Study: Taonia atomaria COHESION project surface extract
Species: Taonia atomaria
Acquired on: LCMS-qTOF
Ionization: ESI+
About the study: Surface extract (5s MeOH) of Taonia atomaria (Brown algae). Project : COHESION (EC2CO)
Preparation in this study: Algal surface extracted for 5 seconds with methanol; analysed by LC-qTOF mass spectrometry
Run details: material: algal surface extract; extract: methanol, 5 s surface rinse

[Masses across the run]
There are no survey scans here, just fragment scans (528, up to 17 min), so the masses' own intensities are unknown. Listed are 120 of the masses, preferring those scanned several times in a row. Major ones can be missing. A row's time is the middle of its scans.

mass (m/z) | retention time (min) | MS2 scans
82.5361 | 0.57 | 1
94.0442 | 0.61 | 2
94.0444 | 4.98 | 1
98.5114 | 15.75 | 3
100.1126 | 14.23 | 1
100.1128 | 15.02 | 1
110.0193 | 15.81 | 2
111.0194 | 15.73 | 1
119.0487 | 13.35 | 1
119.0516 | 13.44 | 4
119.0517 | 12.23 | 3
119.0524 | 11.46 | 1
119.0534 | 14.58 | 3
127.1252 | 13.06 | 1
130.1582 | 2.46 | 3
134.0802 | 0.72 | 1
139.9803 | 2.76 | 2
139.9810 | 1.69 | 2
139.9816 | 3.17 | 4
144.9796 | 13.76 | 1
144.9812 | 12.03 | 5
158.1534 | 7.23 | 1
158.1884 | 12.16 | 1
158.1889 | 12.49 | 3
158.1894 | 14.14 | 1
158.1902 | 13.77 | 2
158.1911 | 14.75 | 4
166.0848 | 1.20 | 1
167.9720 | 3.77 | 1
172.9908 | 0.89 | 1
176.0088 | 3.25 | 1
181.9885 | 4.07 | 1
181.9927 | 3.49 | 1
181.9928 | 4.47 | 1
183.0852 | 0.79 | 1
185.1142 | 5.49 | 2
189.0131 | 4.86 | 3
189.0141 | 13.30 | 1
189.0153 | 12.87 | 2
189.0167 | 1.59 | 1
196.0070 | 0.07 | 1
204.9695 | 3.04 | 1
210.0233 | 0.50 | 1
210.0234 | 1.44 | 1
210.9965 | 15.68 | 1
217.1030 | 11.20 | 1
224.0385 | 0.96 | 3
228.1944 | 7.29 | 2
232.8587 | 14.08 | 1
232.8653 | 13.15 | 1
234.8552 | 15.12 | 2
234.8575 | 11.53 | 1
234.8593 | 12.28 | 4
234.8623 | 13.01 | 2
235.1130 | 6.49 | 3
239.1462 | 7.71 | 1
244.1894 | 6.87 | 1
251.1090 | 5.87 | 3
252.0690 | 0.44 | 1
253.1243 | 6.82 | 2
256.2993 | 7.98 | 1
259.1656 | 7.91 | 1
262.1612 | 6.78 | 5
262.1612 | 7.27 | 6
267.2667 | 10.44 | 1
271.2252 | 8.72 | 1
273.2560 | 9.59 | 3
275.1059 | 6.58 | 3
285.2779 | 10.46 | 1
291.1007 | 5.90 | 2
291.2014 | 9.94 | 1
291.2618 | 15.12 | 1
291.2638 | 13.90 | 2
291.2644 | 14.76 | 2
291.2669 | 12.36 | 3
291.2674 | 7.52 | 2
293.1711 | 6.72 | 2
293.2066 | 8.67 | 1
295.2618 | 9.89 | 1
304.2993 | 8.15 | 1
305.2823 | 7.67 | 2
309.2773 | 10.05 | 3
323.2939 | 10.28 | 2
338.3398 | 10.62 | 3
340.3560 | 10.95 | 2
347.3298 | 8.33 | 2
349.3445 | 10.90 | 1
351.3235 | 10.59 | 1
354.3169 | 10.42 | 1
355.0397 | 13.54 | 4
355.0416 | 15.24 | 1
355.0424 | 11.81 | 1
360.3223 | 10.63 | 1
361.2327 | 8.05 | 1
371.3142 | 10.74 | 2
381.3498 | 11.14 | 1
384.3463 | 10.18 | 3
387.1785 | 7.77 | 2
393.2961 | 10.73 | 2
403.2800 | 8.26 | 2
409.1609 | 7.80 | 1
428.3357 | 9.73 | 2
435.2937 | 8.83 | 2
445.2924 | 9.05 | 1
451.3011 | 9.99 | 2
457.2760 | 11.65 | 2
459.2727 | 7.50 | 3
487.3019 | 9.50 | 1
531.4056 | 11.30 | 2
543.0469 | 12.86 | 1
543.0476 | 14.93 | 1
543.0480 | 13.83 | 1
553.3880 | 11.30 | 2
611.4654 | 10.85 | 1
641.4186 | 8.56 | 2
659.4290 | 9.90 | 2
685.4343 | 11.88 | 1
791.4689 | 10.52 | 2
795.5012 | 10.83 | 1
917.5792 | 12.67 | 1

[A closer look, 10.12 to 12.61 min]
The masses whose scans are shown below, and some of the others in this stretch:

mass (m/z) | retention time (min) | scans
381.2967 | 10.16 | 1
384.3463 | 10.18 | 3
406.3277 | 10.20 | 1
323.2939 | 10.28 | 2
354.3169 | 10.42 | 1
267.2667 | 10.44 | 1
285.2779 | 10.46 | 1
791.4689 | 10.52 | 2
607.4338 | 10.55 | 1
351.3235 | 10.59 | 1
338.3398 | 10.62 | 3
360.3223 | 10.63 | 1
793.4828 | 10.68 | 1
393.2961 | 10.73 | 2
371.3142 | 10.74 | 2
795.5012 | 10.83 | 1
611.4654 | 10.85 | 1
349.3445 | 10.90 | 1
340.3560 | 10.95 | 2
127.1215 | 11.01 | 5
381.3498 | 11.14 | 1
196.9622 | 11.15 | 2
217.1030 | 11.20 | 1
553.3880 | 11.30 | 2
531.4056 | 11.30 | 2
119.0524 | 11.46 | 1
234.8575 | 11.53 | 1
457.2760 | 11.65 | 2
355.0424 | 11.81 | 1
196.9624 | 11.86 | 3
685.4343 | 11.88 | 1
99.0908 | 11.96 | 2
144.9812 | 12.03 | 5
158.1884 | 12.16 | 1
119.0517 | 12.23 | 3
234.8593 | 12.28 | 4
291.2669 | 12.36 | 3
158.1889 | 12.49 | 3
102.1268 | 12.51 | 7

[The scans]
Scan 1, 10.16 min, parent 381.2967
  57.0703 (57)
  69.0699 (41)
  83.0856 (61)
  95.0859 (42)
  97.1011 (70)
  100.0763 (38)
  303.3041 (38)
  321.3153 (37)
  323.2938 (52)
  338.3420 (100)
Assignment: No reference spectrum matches. No confident formula. Small ions: 100.0763 C5H10NO+, 97.1011 C7H13+, 95.0859 C7H11+, 83.0856 C6H11+, 69.0699 C5H9+, 57.0703 C4H9+.

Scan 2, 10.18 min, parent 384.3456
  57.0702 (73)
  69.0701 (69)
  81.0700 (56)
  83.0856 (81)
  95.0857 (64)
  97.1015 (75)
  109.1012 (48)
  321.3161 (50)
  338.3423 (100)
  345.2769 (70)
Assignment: C23H46NO3+; most likely C23H45NO3 as [M+H]+. No structure assigned. Estimated probability 0.93.
Ranked candidates for C23H45NO3 [M+H]+: 23-amino-23-oxotricosanoic acid, NC(=O)CCCCCCCCCCCCCCCCCCCCCC(=O)O (0.14); other (0.86)
Peaks: 57.0702 = C4H9+; 69.0701 = C5H9+; 81.0700 = C6H9+; 83.0856 = C6H11+; 95.0857 = C7H11+; 97.1015 = C7H13+; 109.1012 = C8H13+; 321.3161 = C22H41O+ (loss of CH5NO2); 338.3423 = C22H44NO+ (loss of CH2O2)

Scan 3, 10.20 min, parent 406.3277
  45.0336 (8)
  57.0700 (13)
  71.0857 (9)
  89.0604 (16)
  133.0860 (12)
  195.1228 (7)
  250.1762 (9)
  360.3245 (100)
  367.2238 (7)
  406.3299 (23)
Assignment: Appears at about the same time as scan 2, and the two masses fit one molecule, C23H45NO3, as [M+H]+ there and [M+Na]+ here. Going by this scan only: C25H44NO3+; most likely C25H43NO3 as [M+H]+. No structure assigned. Estimated probability 0.78.
Peaks: 45.0336 = C2H5O+; 57.0700 = C4H9+; 71.0857 = C5H11+; 360.3245 = C24H42NO+ (loss of CH2O2); 406.3299 = precursor

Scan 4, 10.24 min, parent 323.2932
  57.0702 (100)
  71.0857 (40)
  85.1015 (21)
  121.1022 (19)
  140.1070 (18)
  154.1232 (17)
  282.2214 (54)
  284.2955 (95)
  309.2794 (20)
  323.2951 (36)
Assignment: Ion formula probably C21H39O2+. Possibly formed in the source. Estimated probability 0.74.
Peaks: 57.0702 = C4H9+; 71.0857 = C5H11+; 85.1015 = C6H13+; 309.2794 = C20H37O2+ (loss of CH2); 323.2951 = precursor

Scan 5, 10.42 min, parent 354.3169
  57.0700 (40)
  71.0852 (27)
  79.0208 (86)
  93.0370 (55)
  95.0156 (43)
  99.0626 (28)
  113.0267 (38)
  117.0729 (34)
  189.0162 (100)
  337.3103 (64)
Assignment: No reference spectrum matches. No confident formula. Small ions: 71.0852 C5H11+, 57.0700 C4H9+.

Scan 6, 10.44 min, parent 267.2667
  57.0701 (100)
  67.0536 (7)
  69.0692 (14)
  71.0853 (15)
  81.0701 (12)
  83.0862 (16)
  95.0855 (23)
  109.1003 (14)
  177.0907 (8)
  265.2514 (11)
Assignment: Composition C18H35O+; not identified further. Estimated probability 1.00.
Ranked candidates: stearic acid, CCCCCCCCCCCCCCCCCC(=O)O as [M+H-H2O]+ (0.06); octadecenal, CCCCCCCCC=CCCCCCCCC=O as [M+H]+ (0.04); other (0.90)
Peaks: 57.0701 = C4H9+; 67.0536 = C5H7+; 69.0692 = C5H9+; 71.0853 = C5H11+; 81.0701 = C6H9+; 83.0862 = C6H11+; 95.0855 = C7H11+; 109.1003 = C8H13+

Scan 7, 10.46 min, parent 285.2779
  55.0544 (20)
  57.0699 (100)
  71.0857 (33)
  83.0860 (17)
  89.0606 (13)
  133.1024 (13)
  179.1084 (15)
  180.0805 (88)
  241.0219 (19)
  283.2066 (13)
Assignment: C18H37O2+; most likely C18H36O2 as [M+H]+. No structure assigned. Estimated probability 0.75. Likely class: Fatty Acyls.
Peaks: 55.0544 = C4H7+; 57.0699 = C4H9+; 71.0857 = C5H11+; 83.0860 = C6H11+

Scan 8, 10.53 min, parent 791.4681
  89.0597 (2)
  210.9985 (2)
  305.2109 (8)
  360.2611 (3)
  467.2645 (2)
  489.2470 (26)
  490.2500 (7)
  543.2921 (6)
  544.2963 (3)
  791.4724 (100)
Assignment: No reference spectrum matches. No confident formula. Small ions: 89.0597 C4H9O2+.

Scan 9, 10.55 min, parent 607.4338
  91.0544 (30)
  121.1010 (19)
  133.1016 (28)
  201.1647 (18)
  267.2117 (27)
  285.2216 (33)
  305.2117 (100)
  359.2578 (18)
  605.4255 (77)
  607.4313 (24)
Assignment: Ion formula probably C39H59O5+.
Peaks: 91.0544 = C7H7+; 121.1010 = C9H13+; 133.1016 = C10H13+; 201.1647 = C15H21+; 267.2117 = C20H27+; 285.2216 = C20H29O+; 305.2117 = C19H29O3+; 359.2578 = C23H35O3+

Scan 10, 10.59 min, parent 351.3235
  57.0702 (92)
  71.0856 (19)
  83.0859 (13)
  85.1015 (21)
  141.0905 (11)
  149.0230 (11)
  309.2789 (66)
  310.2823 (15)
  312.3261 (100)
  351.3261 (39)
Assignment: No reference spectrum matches. No confident formula. Mass differences fit C3H6 to 309.2789. Small ions: 85.1015 C6H13+, 83.0859 C6H11+, 71.0856 C5H11+, 57.0702 C4H9+.

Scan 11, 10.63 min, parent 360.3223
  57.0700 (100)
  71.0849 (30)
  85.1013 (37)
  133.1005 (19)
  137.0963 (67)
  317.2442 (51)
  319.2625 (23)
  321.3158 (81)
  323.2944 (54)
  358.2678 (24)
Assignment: Probably FA 22:1 amide, C22H43NO, as [M+Na]+. Another ion of the same compound would help confirm this. Estimated probability 0.81.
Peaks: 57.0700 = C4H9+; 71.0849 = C5H11+; 85.1013 = C6H13+; 133.1005 = C10H13+; 137.0963 = C9H13O+; 321.3158 = C22H41O+ (loss of H2NNa)

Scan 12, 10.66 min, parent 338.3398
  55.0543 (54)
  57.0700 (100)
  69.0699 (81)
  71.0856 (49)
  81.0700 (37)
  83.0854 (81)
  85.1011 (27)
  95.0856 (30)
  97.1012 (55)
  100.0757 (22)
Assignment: Elutes with scan 11, and together they fit one molecule, C22H43NO, as [M+Na]+ there and [M+H]+ here. So this ion is probably C22H44NO+.
Peaks: 55.0543 = C4H7+; 57.0700 = C4H9+; 69.0699 = C5H9+; 71.0856 = C5H11+; 81.0700 = C6H9+; 83.0854 = C6H11+; 85.1011 = C6H13+; 95.0856 = C7H11+; 97.1012 = C7H13+; 100.0757 = C5H10NO+

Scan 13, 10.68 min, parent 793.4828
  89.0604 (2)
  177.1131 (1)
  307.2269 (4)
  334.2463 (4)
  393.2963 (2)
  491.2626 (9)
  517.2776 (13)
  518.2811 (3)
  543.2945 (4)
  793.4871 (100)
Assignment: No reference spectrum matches. No confident formula. Small ions: 89.0604 C4H9O2+.

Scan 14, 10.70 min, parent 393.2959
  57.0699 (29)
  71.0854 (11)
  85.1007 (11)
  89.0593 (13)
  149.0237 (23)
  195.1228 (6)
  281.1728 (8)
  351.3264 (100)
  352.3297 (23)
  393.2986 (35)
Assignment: Ion formula probably C22H42NaO4+. Some main peaks are unassigned, so the spectrum may be mixed.

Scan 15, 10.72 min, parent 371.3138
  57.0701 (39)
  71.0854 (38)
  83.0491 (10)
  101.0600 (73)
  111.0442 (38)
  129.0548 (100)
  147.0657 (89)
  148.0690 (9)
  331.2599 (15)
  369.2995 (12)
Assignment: Tentative: Di(2-ethylhexyl) adipate (C22H42O4, [M+H]+), CCCCC(CC)COC(=O)CCCCC(=O)OCC(CC)CCCC, or a close isomer. Compound class: Lipids and lipid-like molecules > Fatty Acyls.
Peaks: 57.0701 = C4H9+; 71.0854 = C5H11+; 83.0491 = C5H7O+; 101.0600 = C5H9O2+; 111.0442 = C6H7O2+; 129.0548 = C6H9O3+; 147.0657 = C6H11O4+

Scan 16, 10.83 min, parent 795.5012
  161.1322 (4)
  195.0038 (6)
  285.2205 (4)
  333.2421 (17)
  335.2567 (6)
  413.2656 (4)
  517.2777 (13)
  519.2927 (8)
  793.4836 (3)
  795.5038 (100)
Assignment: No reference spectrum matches. No confident formula. Small ions: 161.1322 C12H17+.

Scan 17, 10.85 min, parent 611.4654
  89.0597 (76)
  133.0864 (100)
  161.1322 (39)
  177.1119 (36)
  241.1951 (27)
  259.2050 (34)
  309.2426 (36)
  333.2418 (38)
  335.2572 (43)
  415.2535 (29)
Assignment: Composition C39H63O5+; not identified further. This scan alone may not settle the call. Estimated probability 0.94.
Peaks: 161.1322 = C12H17+; 241.1951 = C18H25+; 259.2050 = C18H27O+; 309.2426 = C19H33O3+; 333.2418 = C21H33O3+; 335.2572 = C21H35O3+

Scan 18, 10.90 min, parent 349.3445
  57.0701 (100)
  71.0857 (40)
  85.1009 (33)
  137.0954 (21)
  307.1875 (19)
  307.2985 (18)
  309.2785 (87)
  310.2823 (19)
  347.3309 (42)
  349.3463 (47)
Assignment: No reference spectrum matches. No confident formula. Small ions: 85.1009 C6H13+, 71.0857 C5H11+, 57.0701 C4H9+.

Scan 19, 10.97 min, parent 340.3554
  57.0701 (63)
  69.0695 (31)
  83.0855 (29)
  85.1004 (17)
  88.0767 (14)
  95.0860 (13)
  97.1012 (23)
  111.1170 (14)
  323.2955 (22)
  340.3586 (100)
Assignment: Ion formula probably C22H46NO+. This spectrum alone may not be enough to confirm it. Estimated probability 0.71.
Ranked candidates for C22H45NO [M+H]+: Docosanamide, CCCCCCCCCCCCCCCCCCCCCC(N)=O (0.23); 4-octadecylmorpholine, CCCCCCCCCCCCCCCCCCN1CCOCC1 (0.04); other (0.73)
Peaks: 57.0701 = C4H9+; 69.0695 = C5H9+; 83.0855 = C6H11+; 85.1004 = C6H13+; 95.0860 = C7H11+; 97.1012 = C7H13+; 111.1170 = C8H15+; 340.3586 = precursor

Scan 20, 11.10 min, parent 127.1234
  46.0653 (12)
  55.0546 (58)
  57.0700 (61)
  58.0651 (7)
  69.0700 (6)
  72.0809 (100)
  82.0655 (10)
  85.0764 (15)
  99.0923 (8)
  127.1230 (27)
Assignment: C7H15N2+; most likely C7H14N2 as [M+H]+. No structure assigned. Estimated probability 0.90.
Peaks: 46.0653 = C2H8N+ (loss of C5H7N); 55.0546 = C4H7+ (loss of C3H8N2); 57.0700 = C4H9+ (loss of C3H6N2); 58.0651 = C3H8N+ (loss of C4H7N); 69.0700 = C5H9+ (loss of C2H6N2); 72.0809 = C4H10N+ (loss of C3H5N); 82.0655 = C5H8N+ (loss of C2H7N); 85.0764 = C4H9N2+ (loss of C3H6); 99.0923 = C5H11N2+ (loss of C2H4); 127.1230 = precursor

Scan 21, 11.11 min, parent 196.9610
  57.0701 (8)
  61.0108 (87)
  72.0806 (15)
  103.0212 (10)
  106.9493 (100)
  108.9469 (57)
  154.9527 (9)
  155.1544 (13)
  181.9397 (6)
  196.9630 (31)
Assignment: Ion formula probably C5H10BrOS+. Estimated probability 0.61.
Ranked candidates for C5H10BrOS [M]+: C[S+](C)CC(=O)CBr (in silico) (0.05); CC(Br)C(=O)[S+](C)C (in silico) (0.04); CC(=O)C(Br)[S+](C)C (in silico) (0.03); other (0.88)
Peaks: 57.0701 = C4H9+; 61.0108 = C2H5S+; 103.0212 = C4H7OS+ (loss of CH3Br); 106.9493 = C2H4Br+ (loss of C3H6OS); 154.9527 = C3H8BrS+ (loss of C2H2O); 196.9630 = precursor

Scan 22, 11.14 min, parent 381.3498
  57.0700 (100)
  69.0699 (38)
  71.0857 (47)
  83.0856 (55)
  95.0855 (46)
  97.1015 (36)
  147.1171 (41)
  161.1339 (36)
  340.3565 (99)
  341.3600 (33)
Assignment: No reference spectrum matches. No confident formula. Small ions: 147.1171 C11H15+, 97.1015 C7H13+, 95.0855 C7H11+, 83.0856 C6H11+, 71.0857 C5H11+, 69.0699 C5H9+, 57.0700 C4H9+.

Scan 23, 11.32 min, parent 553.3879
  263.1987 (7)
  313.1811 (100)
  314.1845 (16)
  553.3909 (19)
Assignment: C30H58NaO5S+; most likely C30H58O5S as [M+Na]+. No structure assigned. Estimated probability 0.71.
Ranked candidates for C30H58O5S [M+Na]+: Didodecyl 3,3'-sulphinylbispropionate, CCCCCCCCCCCCOC(=O)CC[S+]([O-])CCC(=O)OCCCCCCCCCCCC (0.37); other (0.63)
Peaks: 263.1987 = C15H28NaO2+; 313.1811 = C15H30NaO3S+; 553.3909 = precursor

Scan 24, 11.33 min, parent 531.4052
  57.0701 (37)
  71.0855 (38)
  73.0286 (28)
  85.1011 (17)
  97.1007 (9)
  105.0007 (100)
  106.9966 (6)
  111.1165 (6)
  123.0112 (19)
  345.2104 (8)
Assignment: Appears at about the same time as scan 23, and together they fit one molecule, C30H58O5S, as [M+Na]+ there and [M+H]+ here. Likely CCCCCCCCCCCCOC(=O)CCSCCC(=O)OCCCCCCC(O)CCCCC or a close isomer (C30H58O5S, [M+H]+). Estimated probability 0.86. Likely class: Carboxylic acids and derivatives.
Peaks: 57.0701 = C4H9+; 71.0855 = C5H11+; 73.0286 = C3H5O2+; 85.1011 = C6H13+; 97.1007 = C7H13+; 105.0007 = C3H5O2S+; 106.9966 = C2H3O5+; 111.1165 = C8H15+; 123.0112 = C3H7O3S+; 345.2104 = C18H33O4S+

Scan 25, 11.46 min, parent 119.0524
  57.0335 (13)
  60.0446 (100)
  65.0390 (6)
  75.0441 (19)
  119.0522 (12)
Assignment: Ion formula probably C5H11OS+. This spectrum alone may not be enough to confirm it. Some main peaks are unassigned, so the spectrum may be mixed.

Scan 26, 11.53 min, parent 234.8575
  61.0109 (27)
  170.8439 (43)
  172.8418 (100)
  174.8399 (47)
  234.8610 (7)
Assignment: Likely inorganic or metal-containing ion. Estimated probability 0.80.

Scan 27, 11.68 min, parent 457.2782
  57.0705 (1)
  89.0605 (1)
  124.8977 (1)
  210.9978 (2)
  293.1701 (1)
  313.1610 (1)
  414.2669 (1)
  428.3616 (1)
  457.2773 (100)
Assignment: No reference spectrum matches. No confident formula. Small ions: 89.0605 C4H9O2+, 57.0705 C4H9+. Often a marker: 89.0605 (polyethylene glycol unit); isomers are possible.

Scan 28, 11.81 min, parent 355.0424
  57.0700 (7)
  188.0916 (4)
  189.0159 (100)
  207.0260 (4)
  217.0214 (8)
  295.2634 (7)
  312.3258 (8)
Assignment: Ion formula probably C16H12NaO8+. Estimated probability 0.77.
Peaks: 189.0159 = C8H6NaO4+; 207.0260 = C8H8NaO5+

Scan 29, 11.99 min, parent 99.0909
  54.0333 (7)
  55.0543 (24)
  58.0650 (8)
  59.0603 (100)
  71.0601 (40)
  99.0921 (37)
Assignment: C5H11N2+; most likely C5H10N2 as [M+H]+. No structure assigned. Estimated probability 0.94.
Peaks: 54.0333 = C3H4N+ (loss of C2H7N); 55.0543 = C4H7+ (loss of CH4N2); 58.0650 = C3H8N+ (loss of C2H3N); 59.0603 = C2H7N2+ (loss of C3H4); 71.0601 = C3H7N2+ (loss of C2H4); 99.0921 = precursor

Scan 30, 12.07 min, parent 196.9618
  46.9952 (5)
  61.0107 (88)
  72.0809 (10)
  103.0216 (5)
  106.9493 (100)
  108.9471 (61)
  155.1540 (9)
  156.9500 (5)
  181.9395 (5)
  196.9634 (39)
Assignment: Ion formula probably C5H10BrOS+. Estimated probability 0.61.
Ranked candidates for C5H10BrOS [M]+: C[S+](C)CC(=O)CBr (in silico) (0.05); CC(Br)C(=O)[S+](C)C (in silico) (0.04); CC(=O)C(Br)[S+](C)C (in silico) (0.03); other (0.88)
Peaks: 46.9952 = CH3S+; 61.0107 = C2H5S+; 103.0216 = C4H7OS+ (loss of CH3Br); 106.9493 = C2H4Br+ (loss of C3H6OS); 196.9634 = precursor

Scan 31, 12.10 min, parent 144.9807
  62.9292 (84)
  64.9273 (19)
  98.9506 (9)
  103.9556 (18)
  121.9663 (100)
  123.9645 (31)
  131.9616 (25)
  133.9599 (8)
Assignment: Likely inorganic or metal-containing ion. Estimated probability 0.80.

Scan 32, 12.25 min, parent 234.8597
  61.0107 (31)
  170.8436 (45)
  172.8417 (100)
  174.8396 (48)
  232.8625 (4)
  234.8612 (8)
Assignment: Likely inorganic or metal-containing ion. Estimated probability 0.80.

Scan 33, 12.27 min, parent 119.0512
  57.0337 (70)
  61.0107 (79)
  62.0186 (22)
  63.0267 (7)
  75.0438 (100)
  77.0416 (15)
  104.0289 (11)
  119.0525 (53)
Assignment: Composition C5H11OS+; not identified further. Estimated probability 0.98. Likely class: Organooxygen compounds.
Peaks: 57.0337 = C3H5O+ (loss of C2H6S); 61.0107 = C2H5S+ (loss of C3H6O); 63.0267 = C2H7S+ (loss of C3H4O); 77.0416 = C3H9S+ (loss of C2H2O); 119.0525 = precursor

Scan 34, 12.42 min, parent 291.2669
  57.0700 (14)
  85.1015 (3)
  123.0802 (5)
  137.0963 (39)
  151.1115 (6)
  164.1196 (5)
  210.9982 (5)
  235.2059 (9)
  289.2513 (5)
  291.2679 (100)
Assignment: Ion formula probably C20H35O+. This scan alone may not settle the call. Estimated probability 0.57.
Peaks: 57.0700 = C4H9+; 85.1015 = C6H13+; 123.0802 = C8H11O+; 137.0963 = C9H13O+; 151.1115 = C10H15O+; 164.1196 = C11H16O+•; 235.2059 = C16H27O+ (loss of C4H8); 291.2679 = precursor

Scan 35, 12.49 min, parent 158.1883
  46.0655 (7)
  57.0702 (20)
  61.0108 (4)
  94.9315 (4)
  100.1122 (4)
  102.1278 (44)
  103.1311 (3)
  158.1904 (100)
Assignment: C10H24N+; most likely C10H23N as [M+H]+. No structure assigned. Estimated probability 0.89. Likely class: Organonitrogen compounds.
Ranked candidates for C10H23N [M+H]+: N-butyl-N-ethylbutan-1-amine, CCCCN(CC)CCCC (0.08); N,N-dipropylbutan-1-amine, CCCCN(CCC)CCC (0.06); other (0.86)
Peaks: 46.0655 = C2H8N+; 57.0702 = C4H9+; 100.1122 = C6H14N+ (loss of C4H10); 102.1278 = C6H16N+ (loss of C4H8); 158.1904 = precursor

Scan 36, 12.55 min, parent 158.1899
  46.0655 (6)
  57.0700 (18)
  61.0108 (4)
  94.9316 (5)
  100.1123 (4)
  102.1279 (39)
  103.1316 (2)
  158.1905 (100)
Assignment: C10H24N+; most likely C10H23N as [M+H]+. No structure assigned. Estimated probability 0.90. Likely class: Organonitrogen compounds.
Ranked candidates for C10H23N [M+H]+: N-butyl-N-ethylbutan-1-amine, CCCCN(CC)CCCC (0.06); N,N-dipropylbutan-1-amine, CCCCN(CCC)CCC (0.04); other (0.90)
Peaks: 46.0655 = C2H8N+; 57.0700 = C4H9+; 100.1123 = C6H14N+ (loss of C4H10); 102.1279 = C6H16N+ (loss of C4H8); 158.1905 = precursor

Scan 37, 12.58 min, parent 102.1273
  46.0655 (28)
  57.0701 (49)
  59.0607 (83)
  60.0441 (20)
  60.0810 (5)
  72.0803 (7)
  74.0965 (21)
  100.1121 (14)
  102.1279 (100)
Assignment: C6H16N+; most likely C6H15N as [M+H]+. No structure assigned.

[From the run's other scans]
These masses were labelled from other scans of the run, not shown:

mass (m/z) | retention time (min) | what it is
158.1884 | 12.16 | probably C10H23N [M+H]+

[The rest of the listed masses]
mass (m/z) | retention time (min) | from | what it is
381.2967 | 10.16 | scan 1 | no label
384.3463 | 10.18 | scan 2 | probably C23H45NO3 [M+H]+
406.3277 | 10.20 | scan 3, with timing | probably C25H43NO3 [M+H]+, though it may just be [M+Na]+ of the molecule that gives 384.3463 (C23H45NO3)
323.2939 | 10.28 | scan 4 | tentatively C21H39O2+
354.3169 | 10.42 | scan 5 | no label
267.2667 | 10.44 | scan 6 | C18H35O+
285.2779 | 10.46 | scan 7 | probably C18H36O2 [M+H]+
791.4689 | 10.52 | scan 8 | no label
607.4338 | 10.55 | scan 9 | tentatively C39H59O5+
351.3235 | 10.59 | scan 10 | no label
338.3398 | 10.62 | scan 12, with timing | probably [M+H]+ of the molecule that gives 360.3223 (likely FA 22:1 amide), usually a lab contaminant
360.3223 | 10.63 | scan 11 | likely FA 22:1 amide, C22H43NO [M+Na]+, usually a lab contaminant
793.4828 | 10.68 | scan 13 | no label
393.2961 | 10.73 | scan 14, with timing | probably [M+Na]+ of the molecule that gives 371.3142 (tentatively Di(2-ethylhexyl) adipate or an isomer), usually a lab contaminant
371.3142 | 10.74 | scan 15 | tentatively Di(2-ethylhexyl) adipate or an isomer, C22H42O4 [M+H]+, usually a lab contaminant
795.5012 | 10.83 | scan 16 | no label
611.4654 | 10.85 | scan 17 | probably C39H63O5+
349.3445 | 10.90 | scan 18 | no label
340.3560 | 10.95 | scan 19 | tentatively C22H46NO+
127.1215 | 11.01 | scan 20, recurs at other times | probably C7H14N2 [M+H]+ (perhaps background, or a peak's tail)
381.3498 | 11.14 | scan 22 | no label
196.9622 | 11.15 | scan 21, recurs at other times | tentatively C5H10BrOS+ (perhaps background, or a peak's tail)
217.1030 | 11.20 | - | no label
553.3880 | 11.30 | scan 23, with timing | probably [M+Na]+ of the molecule that gives 531.4056 (likely CCCCCCCCCCCCOC(=O)CCSCCC(=O)OCCCCCCC(O)CCCCC or an isomer), usually a lab contaminant
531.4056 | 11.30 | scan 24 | likely CCCCCCCCCCCCOC(=O)CCSCCC(=O)OCCCCCCC(O)CCCCC or an isomer, C30H58O5S [M+H]+, usually a lab contaminant
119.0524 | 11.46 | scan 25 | tentatively C5H11OS+ (the spectrum may be mixed)
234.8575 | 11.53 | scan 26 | probably an inorganic or metal-containing ion
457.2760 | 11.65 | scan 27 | no label
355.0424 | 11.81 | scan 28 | tentatively C16H12NaO8+
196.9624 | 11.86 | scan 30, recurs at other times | tentatively C5H10BrOS+ (perhaps background, or a peak's tail)
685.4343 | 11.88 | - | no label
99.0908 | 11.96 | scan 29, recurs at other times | probably C5H10N2 [M+H]+ (perhaps background, or a peak's tail)
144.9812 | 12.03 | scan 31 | probably an inorganic or metal-containing ion
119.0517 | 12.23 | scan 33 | C5H11OS+
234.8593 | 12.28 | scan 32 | probably an inorganic or metal-containing ion
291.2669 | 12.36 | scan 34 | tentatively C20H35O+
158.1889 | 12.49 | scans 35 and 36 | probably C10H23N [M+H]+
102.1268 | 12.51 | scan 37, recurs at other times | probably C6H15N [M+H]+ (perhaps background, or a peak's tail)

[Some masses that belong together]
- At 10.63 min, 2 masses probably come from one molecule, likely FA 22:1 amide (C22H43NO), usually a lab contaminant: 360.3223 [M+Na]+ and 338.3398 [M+H]+.
- At 10.74 min, 2 masses probably come from one molecule, tentatively Di(2-ethylhexyl) adipate or an isomer (C22H42O4), usually a lab contaminant: 371.3142 [M+H]+ and 393.2961 [M+Na]+.
- At 11.30 min, 2 masses probably come from one molecule, likely CCCCCCCCCCCCOC(=O)CCSCCC(=O)OCCCCCCC(O)CCCCC or an isomer (C30H58O5S), usually a lab contaminant: 531.4056 [M+H]+ and 553.3880 [M+Na]+.